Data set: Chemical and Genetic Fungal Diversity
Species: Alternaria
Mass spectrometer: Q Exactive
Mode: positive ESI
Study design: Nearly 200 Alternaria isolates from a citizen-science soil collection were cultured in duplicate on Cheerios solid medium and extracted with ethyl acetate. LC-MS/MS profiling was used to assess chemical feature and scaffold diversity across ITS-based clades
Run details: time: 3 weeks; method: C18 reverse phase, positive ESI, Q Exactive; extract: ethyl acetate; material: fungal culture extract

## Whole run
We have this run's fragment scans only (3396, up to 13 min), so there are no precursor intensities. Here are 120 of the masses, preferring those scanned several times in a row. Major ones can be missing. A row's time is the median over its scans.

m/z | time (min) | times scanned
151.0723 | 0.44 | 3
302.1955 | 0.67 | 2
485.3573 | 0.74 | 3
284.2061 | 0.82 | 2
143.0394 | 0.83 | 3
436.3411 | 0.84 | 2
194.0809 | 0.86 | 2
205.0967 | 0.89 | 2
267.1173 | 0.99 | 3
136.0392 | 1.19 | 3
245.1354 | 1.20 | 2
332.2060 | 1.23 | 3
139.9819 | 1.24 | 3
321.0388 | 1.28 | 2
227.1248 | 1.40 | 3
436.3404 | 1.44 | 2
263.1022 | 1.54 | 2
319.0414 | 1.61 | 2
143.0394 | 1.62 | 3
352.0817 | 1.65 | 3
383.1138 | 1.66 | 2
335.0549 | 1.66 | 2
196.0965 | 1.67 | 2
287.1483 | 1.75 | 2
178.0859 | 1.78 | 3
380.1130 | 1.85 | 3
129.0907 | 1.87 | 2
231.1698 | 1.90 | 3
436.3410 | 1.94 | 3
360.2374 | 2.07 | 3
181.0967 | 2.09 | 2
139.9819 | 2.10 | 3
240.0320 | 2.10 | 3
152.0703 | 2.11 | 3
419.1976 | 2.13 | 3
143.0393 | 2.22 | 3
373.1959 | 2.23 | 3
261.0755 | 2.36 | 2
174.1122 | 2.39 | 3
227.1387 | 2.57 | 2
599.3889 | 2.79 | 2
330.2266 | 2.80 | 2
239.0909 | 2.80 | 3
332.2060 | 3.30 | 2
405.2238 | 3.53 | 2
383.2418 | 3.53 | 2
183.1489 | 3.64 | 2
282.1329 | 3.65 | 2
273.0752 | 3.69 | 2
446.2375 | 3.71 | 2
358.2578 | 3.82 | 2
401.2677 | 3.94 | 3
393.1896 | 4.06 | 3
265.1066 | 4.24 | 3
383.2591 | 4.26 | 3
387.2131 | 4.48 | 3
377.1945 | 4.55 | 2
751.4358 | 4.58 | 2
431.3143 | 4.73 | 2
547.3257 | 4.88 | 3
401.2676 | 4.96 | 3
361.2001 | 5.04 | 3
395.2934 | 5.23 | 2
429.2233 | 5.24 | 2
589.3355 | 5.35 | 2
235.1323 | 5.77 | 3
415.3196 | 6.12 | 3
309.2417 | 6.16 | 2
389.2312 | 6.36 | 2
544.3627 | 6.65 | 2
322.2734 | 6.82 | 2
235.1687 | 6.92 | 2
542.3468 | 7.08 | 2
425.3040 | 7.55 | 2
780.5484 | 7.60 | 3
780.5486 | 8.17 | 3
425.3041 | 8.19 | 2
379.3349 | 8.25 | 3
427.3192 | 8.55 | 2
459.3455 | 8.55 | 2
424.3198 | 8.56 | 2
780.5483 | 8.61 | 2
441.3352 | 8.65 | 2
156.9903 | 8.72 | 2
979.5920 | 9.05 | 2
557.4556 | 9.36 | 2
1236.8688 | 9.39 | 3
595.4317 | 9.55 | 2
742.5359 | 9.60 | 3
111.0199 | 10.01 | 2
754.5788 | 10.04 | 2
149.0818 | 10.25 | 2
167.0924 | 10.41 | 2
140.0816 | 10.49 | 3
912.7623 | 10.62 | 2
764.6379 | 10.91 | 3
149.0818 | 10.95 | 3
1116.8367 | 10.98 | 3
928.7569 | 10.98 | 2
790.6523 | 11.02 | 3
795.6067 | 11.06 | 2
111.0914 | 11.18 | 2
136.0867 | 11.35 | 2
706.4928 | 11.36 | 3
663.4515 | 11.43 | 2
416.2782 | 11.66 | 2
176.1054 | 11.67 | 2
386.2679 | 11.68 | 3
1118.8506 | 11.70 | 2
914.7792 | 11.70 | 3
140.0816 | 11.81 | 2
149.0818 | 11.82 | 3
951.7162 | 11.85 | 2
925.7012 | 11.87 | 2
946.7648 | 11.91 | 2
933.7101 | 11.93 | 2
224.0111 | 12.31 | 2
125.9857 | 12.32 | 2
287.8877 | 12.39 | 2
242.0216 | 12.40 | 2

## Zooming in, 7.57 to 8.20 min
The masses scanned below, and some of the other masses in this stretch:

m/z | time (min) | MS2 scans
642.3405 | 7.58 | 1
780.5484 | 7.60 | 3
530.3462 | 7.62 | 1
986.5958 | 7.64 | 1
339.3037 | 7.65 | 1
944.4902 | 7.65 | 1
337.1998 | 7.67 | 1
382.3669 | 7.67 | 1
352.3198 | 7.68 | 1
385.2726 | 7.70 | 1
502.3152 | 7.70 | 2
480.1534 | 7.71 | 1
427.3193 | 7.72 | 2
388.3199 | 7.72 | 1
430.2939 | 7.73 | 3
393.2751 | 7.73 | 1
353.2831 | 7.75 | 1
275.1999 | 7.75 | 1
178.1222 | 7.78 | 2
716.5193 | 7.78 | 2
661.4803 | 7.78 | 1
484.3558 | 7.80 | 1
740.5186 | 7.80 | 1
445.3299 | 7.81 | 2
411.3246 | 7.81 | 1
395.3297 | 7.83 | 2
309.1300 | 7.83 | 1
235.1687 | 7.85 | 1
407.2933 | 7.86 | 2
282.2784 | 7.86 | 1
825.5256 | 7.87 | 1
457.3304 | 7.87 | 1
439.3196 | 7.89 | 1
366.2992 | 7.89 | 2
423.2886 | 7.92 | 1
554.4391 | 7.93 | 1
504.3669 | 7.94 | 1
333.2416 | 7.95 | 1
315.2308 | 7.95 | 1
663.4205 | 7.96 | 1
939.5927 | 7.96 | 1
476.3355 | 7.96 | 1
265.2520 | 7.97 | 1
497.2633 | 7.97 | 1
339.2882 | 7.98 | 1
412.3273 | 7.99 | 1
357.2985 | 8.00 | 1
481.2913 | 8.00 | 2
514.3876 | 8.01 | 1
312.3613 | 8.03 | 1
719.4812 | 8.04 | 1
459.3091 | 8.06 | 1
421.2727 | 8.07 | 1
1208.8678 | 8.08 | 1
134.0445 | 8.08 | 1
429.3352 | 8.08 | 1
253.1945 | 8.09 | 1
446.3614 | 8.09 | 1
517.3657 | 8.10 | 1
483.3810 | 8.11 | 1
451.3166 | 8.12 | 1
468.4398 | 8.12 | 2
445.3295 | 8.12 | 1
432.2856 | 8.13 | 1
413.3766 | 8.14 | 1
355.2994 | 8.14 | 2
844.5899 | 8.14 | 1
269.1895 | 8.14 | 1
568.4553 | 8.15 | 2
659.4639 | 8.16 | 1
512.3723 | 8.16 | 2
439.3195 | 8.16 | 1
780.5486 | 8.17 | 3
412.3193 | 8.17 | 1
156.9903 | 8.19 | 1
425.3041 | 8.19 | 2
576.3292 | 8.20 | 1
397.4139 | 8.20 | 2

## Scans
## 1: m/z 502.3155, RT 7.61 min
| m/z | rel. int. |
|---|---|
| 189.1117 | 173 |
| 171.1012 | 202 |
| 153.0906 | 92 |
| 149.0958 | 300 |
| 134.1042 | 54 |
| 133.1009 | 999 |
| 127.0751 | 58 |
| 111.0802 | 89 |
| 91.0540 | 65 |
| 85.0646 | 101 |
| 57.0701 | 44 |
C29H40O6, [M+NH4]+: CCCc1ccc(C2OC(C(O)CO)C3OC(c4ccc(CCC)cc4)OC(CCC)C3O2)cc1 or an isomer (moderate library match).
Fragment ions:
  85.0646 C5H9O+
  91.0540 C7H7+
  149.0958 C10H13O+
  153.0906 C9H13O2+
  171.1012 C9H15O3+
  189.1117 C9H17O4+

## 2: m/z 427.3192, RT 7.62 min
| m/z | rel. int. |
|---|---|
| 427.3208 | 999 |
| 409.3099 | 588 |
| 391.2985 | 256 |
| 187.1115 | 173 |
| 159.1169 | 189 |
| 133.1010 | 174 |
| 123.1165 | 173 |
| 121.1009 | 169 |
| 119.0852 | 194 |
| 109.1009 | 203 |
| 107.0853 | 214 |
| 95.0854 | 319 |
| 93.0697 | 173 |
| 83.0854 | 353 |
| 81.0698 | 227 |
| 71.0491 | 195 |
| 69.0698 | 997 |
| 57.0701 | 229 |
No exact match. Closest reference: Ergosterol peroxide, CC(C)C(C)C=CC(C)C1CCC2C1(C)CCC1C23C=CC2(CC(O)CCC12C)OO3 ([M+H]+ 429.3363), shifted by -2.0157 (-H2). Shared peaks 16, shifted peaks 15. Ion C28H43O3+, neutral C28H42O3. The link is tentative.
Fragment ions:
  57.0701 C4H9+
  69.0698 C5H9+
  81.0698 C6H9+
  83.0854 C6H11+
  93.0697 C7H9+
  95.0854 C7H11+
  107.0853 C8H11+
  109.1009 C8H13+
  119.0852 C9H11+
  123.1165 C9H15+
  159.1169 C12H15+
  187.1115 C13H15O+
  391.2985 C28H39O+ loss of 2 H2O
  409.3099 C28H41O2+ loss of H2O
  427.3208 precursor

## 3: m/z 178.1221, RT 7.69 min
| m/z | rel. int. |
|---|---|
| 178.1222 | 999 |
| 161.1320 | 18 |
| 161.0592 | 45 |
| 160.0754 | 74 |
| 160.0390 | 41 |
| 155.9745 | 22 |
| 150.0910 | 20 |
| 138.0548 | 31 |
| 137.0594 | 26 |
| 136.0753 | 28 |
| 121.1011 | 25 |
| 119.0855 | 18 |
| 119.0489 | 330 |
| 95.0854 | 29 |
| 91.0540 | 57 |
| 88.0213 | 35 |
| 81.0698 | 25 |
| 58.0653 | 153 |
Likely formula C11H16NO ([M]+, ion C11H16NO+).
Ranked candidates for C11H16NO [M]+:
  0.09 (2-formylphenyl)methyl-trimethylazanium, C[N+](C)(C)Cc1ccccc1C=O
  0.05 (3-formylphenyl)methyl-trimethylazanium, C[N+](C)(C)Cc1cccc(C=O)c1
  0.03 trimethyl(phenacyl)azanium, C[N+](C)(C)CC(=O)c1ccccc1
  0.83 other
Fragment ions:
  58.0653 C3H8N+
  81.0698 C6H9+ loss of C5H7NO
  91.0540 C7H7+ loss of C4H9NO
  95.0854 C7H11+ loss of C4H5NO
  119.0489 C8H7O+ loss of C3H9N
  119.0855 C9H11+ loss of C2H5NO
  136.0753 C8H10NO+ loss of C3H6
  150.0910 C9H12NO+ loss of C2H4
  178.1222 precursor

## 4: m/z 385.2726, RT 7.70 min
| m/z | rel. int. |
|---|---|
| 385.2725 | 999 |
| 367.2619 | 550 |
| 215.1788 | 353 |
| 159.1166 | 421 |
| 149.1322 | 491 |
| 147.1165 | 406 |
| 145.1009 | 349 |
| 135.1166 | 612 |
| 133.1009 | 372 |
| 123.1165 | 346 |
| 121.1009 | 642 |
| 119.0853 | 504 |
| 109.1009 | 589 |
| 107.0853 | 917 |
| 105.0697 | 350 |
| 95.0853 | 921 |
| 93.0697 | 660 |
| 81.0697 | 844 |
[M+H-H2O]+ of terpestacin (C25H38O4); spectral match. CC1=CCC2(C)C(=O)C(O)=C(C(C)CO)C2CC=C(C)C(O)CCC(C)=CCC1 Stereochemistry is not determined.
Fragment ions:
  81.0697 C6H9+
  93.0697 C7H9+
  95.0853 C7H11+
  105.0697 C8H9+
  107.0853 C8H11+
  109.1009 C8H13+
  119.0853 C9H11+
  123.1165 C9H15+
  135.1166 C10H15+
  145.1009 C11H13+
  147.1165 C11H15+
  149.1322 C11H17+
  159.1166 C12H15+
  215.1788 C16H23+
  367.2619 C25H35O2+ loss of H2O
  385.2725 precursor

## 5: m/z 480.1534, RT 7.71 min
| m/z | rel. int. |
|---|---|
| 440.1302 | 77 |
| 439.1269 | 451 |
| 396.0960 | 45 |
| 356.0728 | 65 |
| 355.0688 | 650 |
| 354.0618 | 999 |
Best ion formula, uncertain: C25H28ClNNaO5+. Another ion of the same compound would help confirm this.
Fragment ions:
  354.0618 C18H16ClNaO4+•
  355.0688 C18H17ClNaO4+
  396.0960 C20H20ClNNaO4+ loss of C5H8O
  439.1269 C23H25ClNaO5+ loss of C2H3N

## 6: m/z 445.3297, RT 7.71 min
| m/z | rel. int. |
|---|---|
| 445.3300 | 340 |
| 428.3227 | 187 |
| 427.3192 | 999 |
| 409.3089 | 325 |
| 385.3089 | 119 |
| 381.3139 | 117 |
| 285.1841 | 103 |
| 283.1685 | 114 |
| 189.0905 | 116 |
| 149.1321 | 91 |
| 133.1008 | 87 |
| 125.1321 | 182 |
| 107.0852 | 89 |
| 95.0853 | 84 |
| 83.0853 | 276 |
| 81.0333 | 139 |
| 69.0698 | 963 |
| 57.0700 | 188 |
Composition C28H45O4+; not identified further.
Fragment ions:
  57.0700 C4H9+
  69.0698 C5H9+
  81.0333 C5H5O+
  83.0853 C6H11+
  95.0853 C7H11+
  107.0852 C8H11+
  125.1321 C9H17+
  149.1321 C11H17+
  189.0905 C12H13O2+
  285.1841 C19H25O2+
  381.3139 C27H41O+ loss of CH2O2 + H2O
  385.3089 C26H41O2+ loss of C2H4O2
  409.3089 C28H41O2+ loss of 2 H2O
  427.3192 C28H43O3+ loss of H2O
  445.3300 precursor

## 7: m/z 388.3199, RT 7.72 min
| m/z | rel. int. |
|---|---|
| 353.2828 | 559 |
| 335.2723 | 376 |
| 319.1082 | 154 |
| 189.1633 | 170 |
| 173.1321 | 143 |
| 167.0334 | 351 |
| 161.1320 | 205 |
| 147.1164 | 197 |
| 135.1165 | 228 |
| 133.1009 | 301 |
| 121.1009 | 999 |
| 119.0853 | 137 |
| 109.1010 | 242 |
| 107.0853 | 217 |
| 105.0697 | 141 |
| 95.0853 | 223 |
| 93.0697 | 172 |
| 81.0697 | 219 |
Likely formula C25H38O2 ([M+NH4]+, ion C25H42NO2+).
Fragment ions:
  81.0697 C6H9+
  93.0697 C7H9+
  95.0853 C7H11+
  105.0697 C8H9+
  107.0853 C8H11+
  109.1010 C8H13+
  119.0853 C9H11+
  135.1165 C10H15+
  147.1164 C11H15+
  161.1320 C12H17+
  173.1321 C13H17+
  189.1633 C14H21+
  335.2723 C25H35+ loss of 2 H2O + NH3
  353.2828 C25H37O+ loss of H2O + NH3

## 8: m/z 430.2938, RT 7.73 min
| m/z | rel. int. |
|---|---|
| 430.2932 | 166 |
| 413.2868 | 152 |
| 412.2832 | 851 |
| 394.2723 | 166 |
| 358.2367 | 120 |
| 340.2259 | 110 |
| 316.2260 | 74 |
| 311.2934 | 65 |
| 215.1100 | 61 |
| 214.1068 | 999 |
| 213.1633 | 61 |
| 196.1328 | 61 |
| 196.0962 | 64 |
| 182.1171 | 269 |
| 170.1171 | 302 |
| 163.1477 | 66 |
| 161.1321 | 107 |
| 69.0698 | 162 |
[M+H]+ of C26H39NO4; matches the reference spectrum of CCC(C)c1c(O)c(C(=O)C2C3C(C)CC(C)CC3C=CC2C2(C)OC2C)c(O)n1C.
Fragment ions:
  69.0698 C5H9+
  161.1321 C12H17+
  163.1477 C12H19+
  170.1171 C9H16NO2+ from *c1c(O)c(C(C)CC)n(C)c1O
  182.1171 C10H16NO2+
  196.0962 C10H14NO3+ from *C(=O)c1c(O)c(C(C)CC)n(C)c1O
  196.1328 C11H18NO2+
  213.1633 C16H21+
  214.1068 C10H16NO4+
  316.2260 C20H30NO2+
  340.2259 C22H30NO2+ loss of C4H10O2
  358.2367 C22H32NO3+ from *C1C=CC2CC(C)CC(C)C2C1C(=O)c1c(O)c(C(C)CC)n(C)c1O
  394.2723 C26H36NO2+ loss of 2 H2O
  412.2832 C26H38NO3+ loss of H2O
  430.2932 precursor

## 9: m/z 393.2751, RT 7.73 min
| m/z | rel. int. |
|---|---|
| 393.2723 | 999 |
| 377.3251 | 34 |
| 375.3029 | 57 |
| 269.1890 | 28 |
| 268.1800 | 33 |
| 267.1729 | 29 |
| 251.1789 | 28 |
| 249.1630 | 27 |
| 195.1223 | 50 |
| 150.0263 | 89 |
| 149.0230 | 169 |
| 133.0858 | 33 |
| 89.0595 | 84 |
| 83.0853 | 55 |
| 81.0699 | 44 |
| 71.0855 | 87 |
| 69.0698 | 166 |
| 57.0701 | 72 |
Comes out with scan 7, and the two masses fit one molecule, C25H38O2, as [M+NH4]+ there and [M+Na]+ here. From this scan alone: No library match. No formula scored well. Fragments with one fitting formula: 89.0595 C4H9O2+, 83.0853 C6H11+, 81.0699 C6H9+, 71.0855 C5H11+, 69.0698 C5H9+, 57.0701 C4H9+. Often a marker: 89.0595 (polyethylene glycol unit); isomers are possible.

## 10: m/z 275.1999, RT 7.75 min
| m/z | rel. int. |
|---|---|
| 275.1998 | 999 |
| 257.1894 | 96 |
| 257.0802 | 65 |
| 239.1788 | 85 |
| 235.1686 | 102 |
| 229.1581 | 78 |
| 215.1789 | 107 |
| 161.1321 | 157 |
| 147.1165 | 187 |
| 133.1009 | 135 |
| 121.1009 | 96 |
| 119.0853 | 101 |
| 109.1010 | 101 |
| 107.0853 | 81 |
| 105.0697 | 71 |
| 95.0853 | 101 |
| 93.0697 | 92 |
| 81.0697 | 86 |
Composition C18H27O2+; not identified further.
Fragment ions:
  81.0697 C6H9+
  93.0697 C7H9+
  95.0853 C7H11+
  105.0697 C8H9+
  107.0853 C8H11+
  109.1010 C8H13+
  119.0853 C9H11+
  147.1165 C11H15+
  161.1321 C12H17+
  215.1789 C16H23+ loss of C2H4O2
  229.1581 C16H21O+ loss of C2H6O
  235.1686 C15H23O2+ loss of C3H4
  239.1788 C18H23+ loss of 2 H2O
  257.1894 C18H25O+ loss of H2O
  275.1998 precursor

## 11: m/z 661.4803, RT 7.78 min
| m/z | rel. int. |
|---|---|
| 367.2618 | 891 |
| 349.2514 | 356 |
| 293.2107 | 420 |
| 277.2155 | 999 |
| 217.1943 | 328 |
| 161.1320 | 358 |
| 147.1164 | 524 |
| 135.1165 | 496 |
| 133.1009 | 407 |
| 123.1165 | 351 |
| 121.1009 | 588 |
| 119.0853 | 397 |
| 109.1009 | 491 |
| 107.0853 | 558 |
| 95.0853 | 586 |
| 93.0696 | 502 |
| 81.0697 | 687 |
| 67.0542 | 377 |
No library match. Formula candidates: C43H65O5+, score 0.70. Top candidate: [M+H]+ of C43H64O5. If C43H65O5+: assigned product ions: 367.2618 C25H35O2+, 349.2514 C25H33O+, 293.2107 C18H29O3+, 277.2155 C18H29O2+, 217.1943 C16H25+, 161.1320 C12H17+, 147.1164 C11H15+, 135.1165 C10H15+, 123.1165 C9H15+, 119.0853 C9H11+, 109.1009 C8H13+, 107.0853 C8H11+, 95.0853 C7H11+, 93.0696 C7H9+, 81.0697 C6H9+, 67.0542 C5H7+.

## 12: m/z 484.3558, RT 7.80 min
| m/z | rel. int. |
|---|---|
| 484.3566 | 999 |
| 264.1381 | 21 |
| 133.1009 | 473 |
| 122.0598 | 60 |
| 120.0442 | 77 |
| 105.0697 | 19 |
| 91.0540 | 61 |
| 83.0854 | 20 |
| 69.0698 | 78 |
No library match. Formula candidates: C34H46NO+, score 0.85. Top candidate: [M+H]+ of C34H45NO. If C34H46NO+: peaks explained: 264.1381 C18H18NO+, 122.0598 C7H8NO+, 120.0442 C7H6NO+, 105.0697 C8H9+, 91.0540 C7H7+, 83.0854 C6H11+, 69.0698 C5H9+.

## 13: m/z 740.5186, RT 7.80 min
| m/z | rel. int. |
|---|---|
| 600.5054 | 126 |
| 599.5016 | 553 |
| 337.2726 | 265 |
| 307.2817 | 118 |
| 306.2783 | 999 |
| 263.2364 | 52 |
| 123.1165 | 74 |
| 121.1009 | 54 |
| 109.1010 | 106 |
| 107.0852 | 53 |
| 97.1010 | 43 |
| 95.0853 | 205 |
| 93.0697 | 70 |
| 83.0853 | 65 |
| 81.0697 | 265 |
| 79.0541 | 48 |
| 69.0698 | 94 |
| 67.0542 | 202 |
[M+H]+ of PE 36:4, C41H74NO8P (rule-based lipid annotation). Only the total of carbons and double bonds is known.
Fragment ions:
  67.0542 C5H7+
  69.0698 C5H9+
  79.0541 C6H7+
  81.0697 C6H9+
  83.0853 C6H11+
  93.0697 C7H9+
  95.0853 C7H11+
  97.1010 C7H13+
  107.0852 C8H11+
  109.1010 C8H13+
  123.1165 C9H15+
  263.2364 C18H31O+
  306.2783 C20H36NO+
  337.2726 C21H37O3+
  599.5016 C39H67O4+

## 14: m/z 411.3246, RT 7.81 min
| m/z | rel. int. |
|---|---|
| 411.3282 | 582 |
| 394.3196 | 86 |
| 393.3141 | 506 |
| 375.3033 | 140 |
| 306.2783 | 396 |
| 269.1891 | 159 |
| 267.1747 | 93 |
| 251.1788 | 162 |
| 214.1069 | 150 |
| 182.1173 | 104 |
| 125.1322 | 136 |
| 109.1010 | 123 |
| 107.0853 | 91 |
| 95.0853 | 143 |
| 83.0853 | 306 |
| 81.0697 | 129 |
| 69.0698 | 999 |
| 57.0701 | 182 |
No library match. No formula scored well. Precursor loses H2O to 393.3141, 2 H2O to 375.3033. Fragments with one fitting formula: 125.1322 C9H17+, 109.1010 C8H13+, 107.0853 C8H11+, 95.0853 C7H11+, 83.0853 C6H11+, 81.0697 C6H9+, 69.0698 C5H9+, 57.0701 C4H9+.

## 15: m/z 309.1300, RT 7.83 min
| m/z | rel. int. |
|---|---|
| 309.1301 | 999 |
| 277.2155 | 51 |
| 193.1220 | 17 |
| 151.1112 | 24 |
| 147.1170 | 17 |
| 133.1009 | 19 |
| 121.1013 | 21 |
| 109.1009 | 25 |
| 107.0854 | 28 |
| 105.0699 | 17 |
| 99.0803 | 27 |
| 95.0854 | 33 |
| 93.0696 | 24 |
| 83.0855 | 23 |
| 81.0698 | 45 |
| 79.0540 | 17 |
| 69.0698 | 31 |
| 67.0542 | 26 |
Likely formula C14H22O6 ([M+Na]+, ion C14H22NaO6+).
Fragment ions:
  67.0542 C5H7+
  69.0698 C5H9+
  79.0540 C6H7+
  81.0698 C6H9+
  83.0855 C6H11+
  93.0696 C7H9+
  95.0854 C7H11+
  99.0803 C6H11O+
  105.0699 C8H9+
  107.0854 C8H11+
  109.1009 C8H13+
  147.1170 C11H15+
  151.1112 C10H15O+
  193.1220 C12H17O2+
  309.1301 precursor

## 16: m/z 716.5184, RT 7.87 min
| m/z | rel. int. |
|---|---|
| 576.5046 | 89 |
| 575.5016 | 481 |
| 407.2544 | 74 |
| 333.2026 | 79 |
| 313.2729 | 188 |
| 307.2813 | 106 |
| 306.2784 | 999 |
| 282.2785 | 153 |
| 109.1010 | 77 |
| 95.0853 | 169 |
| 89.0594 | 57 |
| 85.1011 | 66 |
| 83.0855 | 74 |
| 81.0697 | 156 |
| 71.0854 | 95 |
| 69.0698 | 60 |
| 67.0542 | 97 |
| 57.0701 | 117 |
[M+H]+ of PE 34:2, C39H74NO8P (rule-based lipid annotation).
Fragment ions:
  57.0701 C4H9+
  67.0542 C5H7+
  69.0698 C5H9+
  71.0854 C5H11+
  81.0697 C6H9+
  83.0855 C6H11+
  85.1011 C6H13+
  95.0853 C7H11+
  109.1010 C8H13+
  282.2785 C18H36NO+
  306.2784 C20H36NO+
  313.2729 C19H37O3+
  407.2544 C20H40O6P+
  575.5016 C37H67O4+

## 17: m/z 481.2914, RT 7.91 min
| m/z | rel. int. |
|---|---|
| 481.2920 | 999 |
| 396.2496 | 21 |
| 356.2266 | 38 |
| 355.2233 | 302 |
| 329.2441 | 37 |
Likely formula C28H42O5 ([M+Na]+, ion C28H42NaO5+).
Fragment ions:
  329.2441 C20H34NaO2+
  355.2233 C21H32NaO3+
  481.2920 precursor

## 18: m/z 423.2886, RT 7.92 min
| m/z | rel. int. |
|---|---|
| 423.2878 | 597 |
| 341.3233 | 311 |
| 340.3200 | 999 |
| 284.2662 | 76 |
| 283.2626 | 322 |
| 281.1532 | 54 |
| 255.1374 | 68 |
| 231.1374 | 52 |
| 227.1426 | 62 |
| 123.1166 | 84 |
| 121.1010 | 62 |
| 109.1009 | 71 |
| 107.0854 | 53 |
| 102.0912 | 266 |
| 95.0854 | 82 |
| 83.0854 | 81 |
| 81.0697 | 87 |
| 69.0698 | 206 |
Composition C28H39O3+; not identified further. A better scan would help confirm this. Some main peaks are unassigned, so the spectrum may be mixed.

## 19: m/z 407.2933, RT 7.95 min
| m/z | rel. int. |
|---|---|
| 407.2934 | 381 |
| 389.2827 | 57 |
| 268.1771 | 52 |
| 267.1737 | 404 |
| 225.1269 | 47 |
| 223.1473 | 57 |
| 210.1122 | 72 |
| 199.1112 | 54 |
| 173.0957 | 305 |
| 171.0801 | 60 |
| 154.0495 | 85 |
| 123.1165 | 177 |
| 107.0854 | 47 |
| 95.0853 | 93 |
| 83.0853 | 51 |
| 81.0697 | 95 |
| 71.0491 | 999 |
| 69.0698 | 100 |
Composition C28H39O2+; not identified further. A better scan would help confirm this.
Fragment ions:
  69.0698 C5H9+
  71.0491 C4H7O+
  81.0697 C6H9+
  83.0853 C6H11+
  95.0853 C7H11+
  107.0854 C8H11+
  123.1165 C9H15+
  171.0801 C12H11O+
  173.0957 C12H13O+
  199.1112 C14H15O+
  223.1473 C17H19+
  225.1269 C16H17O+
  267.1737 C19H23O+
  389.2827 C28H37O+ loss of H2O
  407.2934 precursor

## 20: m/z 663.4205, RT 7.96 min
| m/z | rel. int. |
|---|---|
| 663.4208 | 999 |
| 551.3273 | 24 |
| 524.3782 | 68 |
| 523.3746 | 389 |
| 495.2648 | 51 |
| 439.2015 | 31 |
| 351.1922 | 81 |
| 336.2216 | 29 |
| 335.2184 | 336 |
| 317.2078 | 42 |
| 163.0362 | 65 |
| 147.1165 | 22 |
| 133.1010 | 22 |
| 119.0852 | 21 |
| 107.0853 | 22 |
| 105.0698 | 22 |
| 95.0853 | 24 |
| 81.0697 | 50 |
Best ion formula, uncertain: C39H60NaO7+. Another ion of the same compound would help confirm this.
Fragment ions:
  81.0697 C6H9+
  95.0853 C7H11+
  105.0698 C8H9+
  107.0853 C8H11+
  119.0852 C9H11+
  147.1165 C11H15+
  163.0362 C7H8NaO3+
  317.2078 C18H30NaO3+
  335.2184 C18H32NaO4+
  351.1922 C21H28NaO3+
  523.3746 C32H52NaO4+
  663.4208 precursor

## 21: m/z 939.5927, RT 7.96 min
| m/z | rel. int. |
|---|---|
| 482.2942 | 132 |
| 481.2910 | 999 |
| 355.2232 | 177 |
Elutes with scan 17, and the two masses fit one molecule, C28H42O5, as [M+Na]+ there and [2M+Na]+ here. [2M+Na]+ of C28H42O5; a weak lead is Chaxine B, CC(C)C(C)C=CC(C)C1CCC2C(=CC(=O)OC3(C)CCC(O)CC3=O)C(=O)CCC21C or something close to it. Another ion of the same compound would help confirm this.
Fragment ions:
  355.2232 C21H32NaO3+
  481.2910 C28H42NaO5+

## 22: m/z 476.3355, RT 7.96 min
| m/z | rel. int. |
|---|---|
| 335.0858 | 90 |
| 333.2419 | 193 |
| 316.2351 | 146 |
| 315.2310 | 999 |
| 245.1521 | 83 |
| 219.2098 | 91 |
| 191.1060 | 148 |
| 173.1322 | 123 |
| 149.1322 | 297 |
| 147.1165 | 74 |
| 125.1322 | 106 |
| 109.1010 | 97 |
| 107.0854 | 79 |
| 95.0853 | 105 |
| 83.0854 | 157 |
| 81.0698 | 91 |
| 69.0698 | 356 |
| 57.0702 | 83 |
Appears at about the same time as scan 21, and together they fit one molecule, C28H42O5, as [2M+Na]+ there and [M+NH4]+ here. [M+NH4]+ of C28H42O5; a weak lead is Chaxine B, CC(C)C(C)C=CC(C)C1CCC2C(=CC(=O)OC3(C)CCC(O)CC3=O)C(=O)CCC21C or something close to it. Class: Prenol lipids.
Ranked candidates for C28H42O5 [M+NH4]+:
  0.41 Chaxine B, CC(C)C(C)C=CC(C)C1CCC2C(=CC(=O)OC3(C)CCC(O)CC3=O)C(=O)CCC21C
  0.06 CC(C)C(C)C=CC(C)C1CCC2C(=CC(=O)OC3CCC(C)(O)C(=O)C3)C(=O)CCC21C
  0.53 other
Fragment ions:
  57.0702 C4H9+
  69.0698 C5H9+
  81.0698 C6H9+
  83.0854 C6H11+
  95.0853 C7H11+
  107.0854 C8H11+
  109.1010 C8H13+
  125.1322 C9H17+
  147.1165 C11H15+
  149.1322 C11H17+
  173.1322 C13H17+
  191.1060 C12H15O2+
  219.2098 C16H27+
  315.2310 C21H31O2+
  333.2419 C21H33O3+

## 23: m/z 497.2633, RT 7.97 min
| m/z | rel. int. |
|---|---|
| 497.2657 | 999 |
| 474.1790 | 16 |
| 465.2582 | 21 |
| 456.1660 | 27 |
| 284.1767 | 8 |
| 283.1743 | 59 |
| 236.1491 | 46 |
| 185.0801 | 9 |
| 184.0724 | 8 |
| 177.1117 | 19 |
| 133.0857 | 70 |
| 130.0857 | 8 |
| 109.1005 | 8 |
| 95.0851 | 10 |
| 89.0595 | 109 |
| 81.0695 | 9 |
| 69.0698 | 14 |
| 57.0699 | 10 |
Appears at about the same time as scan 21, and the two masses fit one molecule, C28H42O5, as [2M+Na]+ there and [M+K]+ here. The ion is then C28H42KO5+.
Fragment ions:
  57.0699 C4H9+
  69.0698 C5H9+
  81.0695 C6H9+
  95.0851 C7H11+
  109.1005 C8H13+
  185.0801 C9H13O4+
  497.2657 precursor

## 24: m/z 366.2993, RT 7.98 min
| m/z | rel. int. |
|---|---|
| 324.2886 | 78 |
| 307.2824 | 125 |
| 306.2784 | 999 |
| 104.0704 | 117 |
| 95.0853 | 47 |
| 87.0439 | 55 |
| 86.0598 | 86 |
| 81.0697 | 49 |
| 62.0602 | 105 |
Likely formula C22H39NO3 ([M+H]+, ion C22H40NO3+).
Ranked candidates for C22H39NO3 [M+H]+:
  0.22 CCCCCC=CCC=CCCCCCCCC(=O)NCCOC(C)=O (in silico)
  0.78 other
Fragment ions:
  62.0602 C2H8NO+
  81.0697 C6H9+
  86.0598 C4H8NO+
  87.0439 C4H7O2+
  95.0853 C7H11+
  104.0704 C4H10NO2+
  306.2784 C20H36NO+ loss of C2H4O2
  324.2886 C20H38NO2+ loss of C2H2O

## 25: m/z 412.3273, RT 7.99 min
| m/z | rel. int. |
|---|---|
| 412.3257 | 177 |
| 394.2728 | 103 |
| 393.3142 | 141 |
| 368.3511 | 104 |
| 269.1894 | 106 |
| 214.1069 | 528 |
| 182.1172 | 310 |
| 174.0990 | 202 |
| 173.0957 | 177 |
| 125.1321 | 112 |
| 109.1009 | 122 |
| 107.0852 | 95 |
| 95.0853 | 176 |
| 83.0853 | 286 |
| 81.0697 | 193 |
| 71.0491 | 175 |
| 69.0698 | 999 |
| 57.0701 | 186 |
Best ion formula, uncertain: C28H43O2+. What was isolated is the M+1 isotope of that ion.

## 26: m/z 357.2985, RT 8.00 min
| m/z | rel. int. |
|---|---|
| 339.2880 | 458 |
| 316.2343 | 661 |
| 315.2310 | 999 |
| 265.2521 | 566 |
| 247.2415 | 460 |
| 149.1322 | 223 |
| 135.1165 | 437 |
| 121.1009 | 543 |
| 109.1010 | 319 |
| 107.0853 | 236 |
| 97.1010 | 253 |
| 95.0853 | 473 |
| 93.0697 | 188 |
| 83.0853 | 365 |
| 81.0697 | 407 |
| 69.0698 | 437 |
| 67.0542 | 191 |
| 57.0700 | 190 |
Composition C21H41O4+; not identified further.
Fragment ions:
  57.0700 C4H9+
  67.0542 C5H7+
  69.0698 C5H9+
  81.0697 C6H9+
  83.0853 C6H11+
  93.0697 C7H9+
  95.0853 C7H11+
  97.1010 C7H13+
  107.0853 C8H11+
  109.1010 C8H13+
  135.1165 C10H15+
  149.1322 C11H17+
  247.2415 C18H31+
  265.2521 C18H33O+ loss of C3H8O3
  339.2880 C21H39O3+ loss of H2O

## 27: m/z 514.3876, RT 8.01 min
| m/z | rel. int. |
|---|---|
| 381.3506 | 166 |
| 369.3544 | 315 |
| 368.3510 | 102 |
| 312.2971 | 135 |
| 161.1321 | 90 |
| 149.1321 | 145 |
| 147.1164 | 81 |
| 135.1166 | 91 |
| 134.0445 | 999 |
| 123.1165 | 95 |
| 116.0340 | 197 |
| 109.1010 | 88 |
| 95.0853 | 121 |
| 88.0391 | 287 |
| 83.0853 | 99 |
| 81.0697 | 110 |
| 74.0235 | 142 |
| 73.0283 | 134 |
Likely formula C32H51NO4 ([M+H]+, ion C32H52NO4+).
Fragment ions:
  73.0283 C3H5O2+
  74.0235 C2H4NO2+
  81.0697 C6H9+
  83.0853 C6H11+
  88.0391 C3H6NO2+
  95.0853 C7H11+
  109.1010 C8H13+
  116.0340 C4H6NO3+
  123.1165 C9H15+
  134.0445 C4H8NO4+
  135.1166 C10H15+
  147.1164 C11H15+
  149.1321 C11H17+
  161.1321 C12H17+
  368.3510 C23H46NO2+
  381.3506 C28H45+

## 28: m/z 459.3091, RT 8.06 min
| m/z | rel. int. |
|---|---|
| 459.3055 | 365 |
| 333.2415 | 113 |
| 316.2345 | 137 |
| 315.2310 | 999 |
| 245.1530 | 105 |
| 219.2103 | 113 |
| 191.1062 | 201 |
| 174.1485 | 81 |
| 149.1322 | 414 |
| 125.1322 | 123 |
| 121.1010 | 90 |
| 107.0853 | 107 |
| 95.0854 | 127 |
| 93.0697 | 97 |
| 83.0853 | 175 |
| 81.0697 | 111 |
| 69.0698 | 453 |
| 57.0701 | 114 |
Comes out with scan 17, and the two masses fit one molecule, C28H42O5, as [M+Na]+ there and [M+H]+ here. [M+H]+ of C28H42O5; a weak lead is Chaxine B, CC(C)C(C)C=CC(C)C1CCC2C(=CC(=O)OC3(C)CCC(O)CC3=O)C(=O)CCC21C or something close to it.
Ranked candidates for C28H42O5 [M+H]+:
  0.41 Chaxine B, CC(C)C(C)C=CC(C)C1CCC2C(=CC(=O)OC3(C)CCC(O)CC3=O)C(=O)CCC21C
  0.16 CC(C)C(C)C=CC(C)C1CCC2C(=CC(=O)OC3CCC(C)(O)C(=O)C3)C(=O)CCC21C
  0.43 other
Fragment ions:
  57.0701 C4H9+
  69.0698 C5H9+
  81.0697 C6H9+
  83.0853 C6H11+
  93.0697 C7H9+
  95.0854 C7H11+
  107.0853 C8H11+
  125.1322 C9H17+
  149.1322 C11H17+
  191.1062 C12H15O2+
  219.2103 C16H27+
  245.1530 C16H21O2+
  315.2310 C21H31O2+
  333.2415 C21H33O3+
  459.3055 precursor

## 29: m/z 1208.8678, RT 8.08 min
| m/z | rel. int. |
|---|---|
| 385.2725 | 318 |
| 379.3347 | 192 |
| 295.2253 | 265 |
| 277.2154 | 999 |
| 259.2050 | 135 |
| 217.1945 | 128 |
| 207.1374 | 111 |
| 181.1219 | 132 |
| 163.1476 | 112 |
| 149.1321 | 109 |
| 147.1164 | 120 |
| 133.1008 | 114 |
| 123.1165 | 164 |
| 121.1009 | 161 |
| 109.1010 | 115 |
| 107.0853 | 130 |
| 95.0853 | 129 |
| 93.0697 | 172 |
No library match. No formula scored well. Fragments with one fitting formula: 163.1476 C12H19+, 149.1321 C11H17+, 147.1164 C11H15+, 123.1165 C9H15+, 109.1010 C8H13+, 107.0853 C8H11+, 95.0853 C7H11+, 93.0697 C7H9+.

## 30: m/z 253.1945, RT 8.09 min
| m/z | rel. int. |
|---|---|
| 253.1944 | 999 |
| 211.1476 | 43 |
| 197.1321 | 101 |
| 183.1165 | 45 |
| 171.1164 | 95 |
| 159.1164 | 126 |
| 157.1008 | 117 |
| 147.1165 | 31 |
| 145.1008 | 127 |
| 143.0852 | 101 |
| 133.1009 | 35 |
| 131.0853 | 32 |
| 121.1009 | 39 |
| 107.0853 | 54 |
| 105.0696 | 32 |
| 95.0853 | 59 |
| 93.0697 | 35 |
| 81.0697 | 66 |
Composition C19H25+; not identified further.
Ranked candidates:
  0.10 CC12CCC(O)CC1=CCC1C2CCC23CC2=CCC13 as [M+H-H2O]+
  0.08 Dehydroepiandrosterone, CC12CCC3C(CC=C4CC(O)CCC43C)C1CCC2=O as [M+H-2H2O]+
  0.03 CC12C=CCC1C1C(O)C=C3CC(O)CCC3(C)C1CC2 as [M+H-2H2O]+ (in silico)
  0.79 other
Fragment ions:
  81.0697 C6H9+
  93.0697 C7H9+
  95.0853 C7H11+
  105.0696 C8H9+
  107.0853 C8H11+
  131.0853 C10H11+
  143.0852 C11H11+
  145.1008 C11H13+
  147.1165 C11H15+
  157.1008 C12H13+ loss of C7H12
  159.1164 C12H15+ loss of C7H10
  171.1164 C13H15+ loss of C6H10
  183.1165 C14H15+ loss of C5H10
  197.1321 C15H17+ loss of C4H8
  211.1476 C16H19+ loss of C3H6
  253.1944 precursor

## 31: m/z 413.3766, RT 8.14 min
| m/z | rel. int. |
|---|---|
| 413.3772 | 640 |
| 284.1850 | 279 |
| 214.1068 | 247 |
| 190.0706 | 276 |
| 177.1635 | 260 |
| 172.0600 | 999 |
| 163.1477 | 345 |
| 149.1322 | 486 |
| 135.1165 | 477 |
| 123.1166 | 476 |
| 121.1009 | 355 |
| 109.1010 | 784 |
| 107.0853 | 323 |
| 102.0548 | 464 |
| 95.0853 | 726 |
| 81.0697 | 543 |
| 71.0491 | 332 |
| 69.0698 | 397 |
Likely formula C29H48O ([M+H]+, ion C29H49O+).
Fragment ions:
  69.0698 C5H9+
  71.0491 C4H7O+
  81.0697 C6H9+
  95.0853 C7H11+
  107.0853 C8H11+
  109.1010 C8H13+
  123.1166 C9H15+
  135.1165 C10H15+
  149.1322 C11H17+
  163.1477 C12H19+
  177.1635 C13H21+
  413.3772 precursor

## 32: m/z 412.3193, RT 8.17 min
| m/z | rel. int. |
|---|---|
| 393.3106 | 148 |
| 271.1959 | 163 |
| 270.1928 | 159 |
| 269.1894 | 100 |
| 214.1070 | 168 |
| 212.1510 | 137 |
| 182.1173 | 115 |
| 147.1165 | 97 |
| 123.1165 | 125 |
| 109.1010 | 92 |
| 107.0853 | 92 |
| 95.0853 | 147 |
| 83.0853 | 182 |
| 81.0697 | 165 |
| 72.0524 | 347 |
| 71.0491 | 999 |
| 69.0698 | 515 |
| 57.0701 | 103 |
Best ion formula, uncertain: C27H42NO2+. Another ion of the same compound would help confirm this.
Fragment ions:
  57.0701 C4H9+
  69.0698 C5H9+
  71.0491 C4H7O+
  81.0697 C6H9+
  83.0853 C6H11+
  95.0853 C7H11+
  107.0853 C8H11+
  109.1010 C8H13+
  123.1165 C9H15+
  147.1165 C11H15+
  182.1173 C10H16NO2+
  269.1894 C19H25O+

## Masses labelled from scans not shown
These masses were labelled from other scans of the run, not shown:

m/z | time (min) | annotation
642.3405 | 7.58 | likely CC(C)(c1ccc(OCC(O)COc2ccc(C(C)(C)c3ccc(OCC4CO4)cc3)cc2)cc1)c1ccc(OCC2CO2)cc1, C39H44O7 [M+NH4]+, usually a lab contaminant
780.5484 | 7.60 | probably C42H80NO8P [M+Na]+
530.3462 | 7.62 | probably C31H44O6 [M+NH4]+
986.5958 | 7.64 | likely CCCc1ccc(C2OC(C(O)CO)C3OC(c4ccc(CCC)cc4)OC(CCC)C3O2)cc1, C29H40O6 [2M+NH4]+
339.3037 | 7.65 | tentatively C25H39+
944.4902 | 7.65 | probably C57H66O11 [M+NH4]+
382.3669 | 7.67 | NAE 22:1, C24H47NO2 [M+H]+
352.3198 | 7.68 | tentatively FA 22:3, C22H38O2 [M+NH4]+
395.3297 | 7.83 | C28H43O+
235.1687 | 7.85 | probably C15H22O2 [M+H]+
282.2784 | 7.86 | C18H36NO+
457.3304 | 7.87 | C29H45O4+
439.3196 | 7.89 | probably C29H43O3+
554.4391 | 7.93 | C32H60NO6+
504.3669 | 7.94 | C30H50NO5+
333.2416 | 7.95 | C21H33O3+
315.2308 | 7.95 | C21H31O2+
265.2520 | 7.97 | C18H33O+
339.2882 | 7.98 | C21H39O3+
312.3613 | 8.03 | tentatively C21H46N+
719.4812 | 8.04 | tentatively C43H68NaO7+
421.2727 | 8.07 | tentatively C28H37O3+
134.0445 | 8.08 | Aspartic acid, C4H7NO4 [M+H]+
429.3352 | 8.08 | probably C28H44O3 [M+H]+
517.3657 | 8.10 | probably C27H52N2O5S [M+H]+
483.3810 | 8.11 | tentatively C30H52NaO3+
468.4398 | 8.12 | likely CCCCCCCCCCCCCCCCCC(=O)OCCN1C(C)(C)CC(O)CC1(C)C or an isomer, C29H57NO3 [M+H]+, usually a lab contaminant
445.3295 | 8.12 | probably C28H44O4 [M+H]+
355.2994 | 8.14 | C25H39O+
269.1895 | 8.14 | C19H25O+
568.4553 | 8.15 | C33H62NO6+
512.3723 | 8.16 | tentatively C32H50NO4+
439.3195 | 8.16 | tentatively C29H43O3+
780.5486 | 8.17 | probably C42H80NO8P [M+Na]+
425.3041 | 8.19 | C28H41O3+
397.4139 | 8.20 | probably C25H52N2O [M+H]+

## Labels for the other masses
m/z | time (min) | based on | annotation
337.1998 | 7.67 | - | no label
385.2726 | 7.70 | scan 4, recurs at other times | putatively terpestacin, C25H38O4 [M+H-H2O]+ (perhaps background, or a peak's tail)
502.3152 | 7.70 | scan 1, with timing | probably [M+NH4]+ of the molecule that gives 986.5958 (C29H40O6)
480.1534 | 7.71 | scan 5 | tentatively C25H28ClNNaO5+
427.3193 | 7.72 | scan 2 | probably C28H42O3 [M+H]+
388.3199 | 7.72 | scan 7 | probably C25H38O2 [M+NH4]+
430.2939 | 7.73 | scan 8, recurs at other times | putatively CCC(C)c1c(O)c(C(=O)C2C3C(C)CC(C)CC3C=CC2C2(C)OC2C)c(O)n1C, C26H39NO4 [M+H]+ (perhaps background, or a peak's tail)
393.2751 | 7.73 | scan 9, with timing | probably [M+Na]+ of the molecule that gives 388.3199 (C25H38O2)
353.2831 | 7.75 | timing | probably [M+H-H2O]+ of the molecule that gives 388.3199 (C25H38O2)
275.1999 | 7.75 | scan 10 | C18H27O2+
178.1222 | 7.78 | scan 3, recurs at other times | probably C11H16NO [M]+ (perhaps background, or a peak's tail)
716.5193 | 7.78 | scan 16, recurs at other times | PE 34:2, C39H74NO8P [M+H]+ (perhaps background, or a peak's tail)
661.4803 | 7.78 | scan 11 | no label
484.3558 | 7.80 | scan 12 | no label
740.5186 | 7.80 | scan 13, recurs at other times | PE 36:4, C41H74NO8P [M+H]+ (perhaps background, or a peak's tail)
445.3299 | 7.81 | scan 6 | C28H45O4+
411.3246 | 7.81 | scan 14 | no label
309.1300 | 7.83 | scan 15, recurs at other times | probably C14H22O6 [M+Na]+ (perhaps background, or a peak's tail)
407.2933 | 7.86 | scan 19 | probably C28H39O2+
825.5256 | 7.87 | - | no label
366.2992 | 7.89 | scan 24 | probably C22H39NO3 [M+H]+
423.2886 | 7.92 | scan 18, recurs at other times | probably C28H39O3+ (the spectrum may be mixed) (perhaps background, or a peak's tail)
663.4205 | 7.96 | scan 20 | tentatively C39H60NaO7+
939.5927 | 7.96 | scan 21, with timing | probably [2M+Na]+ of the molecule that gives 476.3355 (tentatively Chaxine B or an isomer)
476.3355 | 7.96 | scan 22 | tentatively Chaxine B or an isomer, C28H42O5 [M+NH4]+
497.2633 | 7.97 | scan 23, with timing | probably [M+K]+ of the molecule that gives 476.3355 (tentatively Chaxine B or an isomer)
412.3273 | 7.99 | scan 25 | perhaps an isotope peak of C28H43O2+
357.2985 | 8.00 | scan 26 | C21H41O4+
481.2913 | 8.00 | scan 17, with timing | probably [M+Na]+ of the molecule that gives 459.3091 (tentatively Chaxine B or an isomer)
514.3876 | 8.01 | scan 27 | probably C32H51NO4 [M+H]+
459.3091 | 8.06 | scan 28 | tentatively Chaxine B or an isomer, C28H42O5 [M+H]+
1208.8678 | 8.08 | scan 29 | no label
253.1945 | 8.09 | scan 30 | C19H25+
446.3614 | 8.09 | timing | probably [M+NH4]+ of the molecule that gives 429.3352 (C28H44O3)
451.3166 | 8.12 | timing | probably [M+Na]+ of the molecule that gives 429.3352 (C28H44O3)
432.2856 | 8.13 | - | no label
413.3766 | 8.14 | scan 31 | probably C29H48O [M+H]+
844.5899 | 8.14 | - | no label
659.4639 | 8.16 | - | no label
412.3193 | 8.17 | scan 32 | tentatively C27H42NO2+
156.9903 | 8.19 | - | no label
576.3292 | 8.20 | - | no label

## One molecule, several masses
- At 7.64 min, 2 masses probably come from one molecule, likely CCCc1ccc(C2OC(C(O)CO)C3OC(c4ccc(CCC)cc4)OC(CCC)C3O2)cc1 (C29H40O6): 986.5958 [2M+NH4]+ and 502.3152 [M+NH4]+.
- At 7.72 min, 3 masses probably come from one molecule, C25H38O2: 388.3199 [M+NH4]+, 393.2751 [M+Na]+ and 353.2831 [M+H-H2O]+.
- At 7.96 min, 3 masses probably come from one molecule, tentatively Chaxine B or an isomer (C28H42O5): 476.3355 [M+NH4]+, 497.2633 [M+K]+ and 939.5927 [2M+Na]+.
- At 8.06 min, 2 masses probably come from one molecule, tentatively Chaxine B or an isomer (C28H42O5): 459.3091 [M+H]+ and 481.2913 [M+Na]+.
- At 8.08 min, 3 masses probably come from one molecule, C28H44O3: 429.3352 [M+H]+, 451.3166 [M+Na]+ and 446.3614 [M+NH4]+.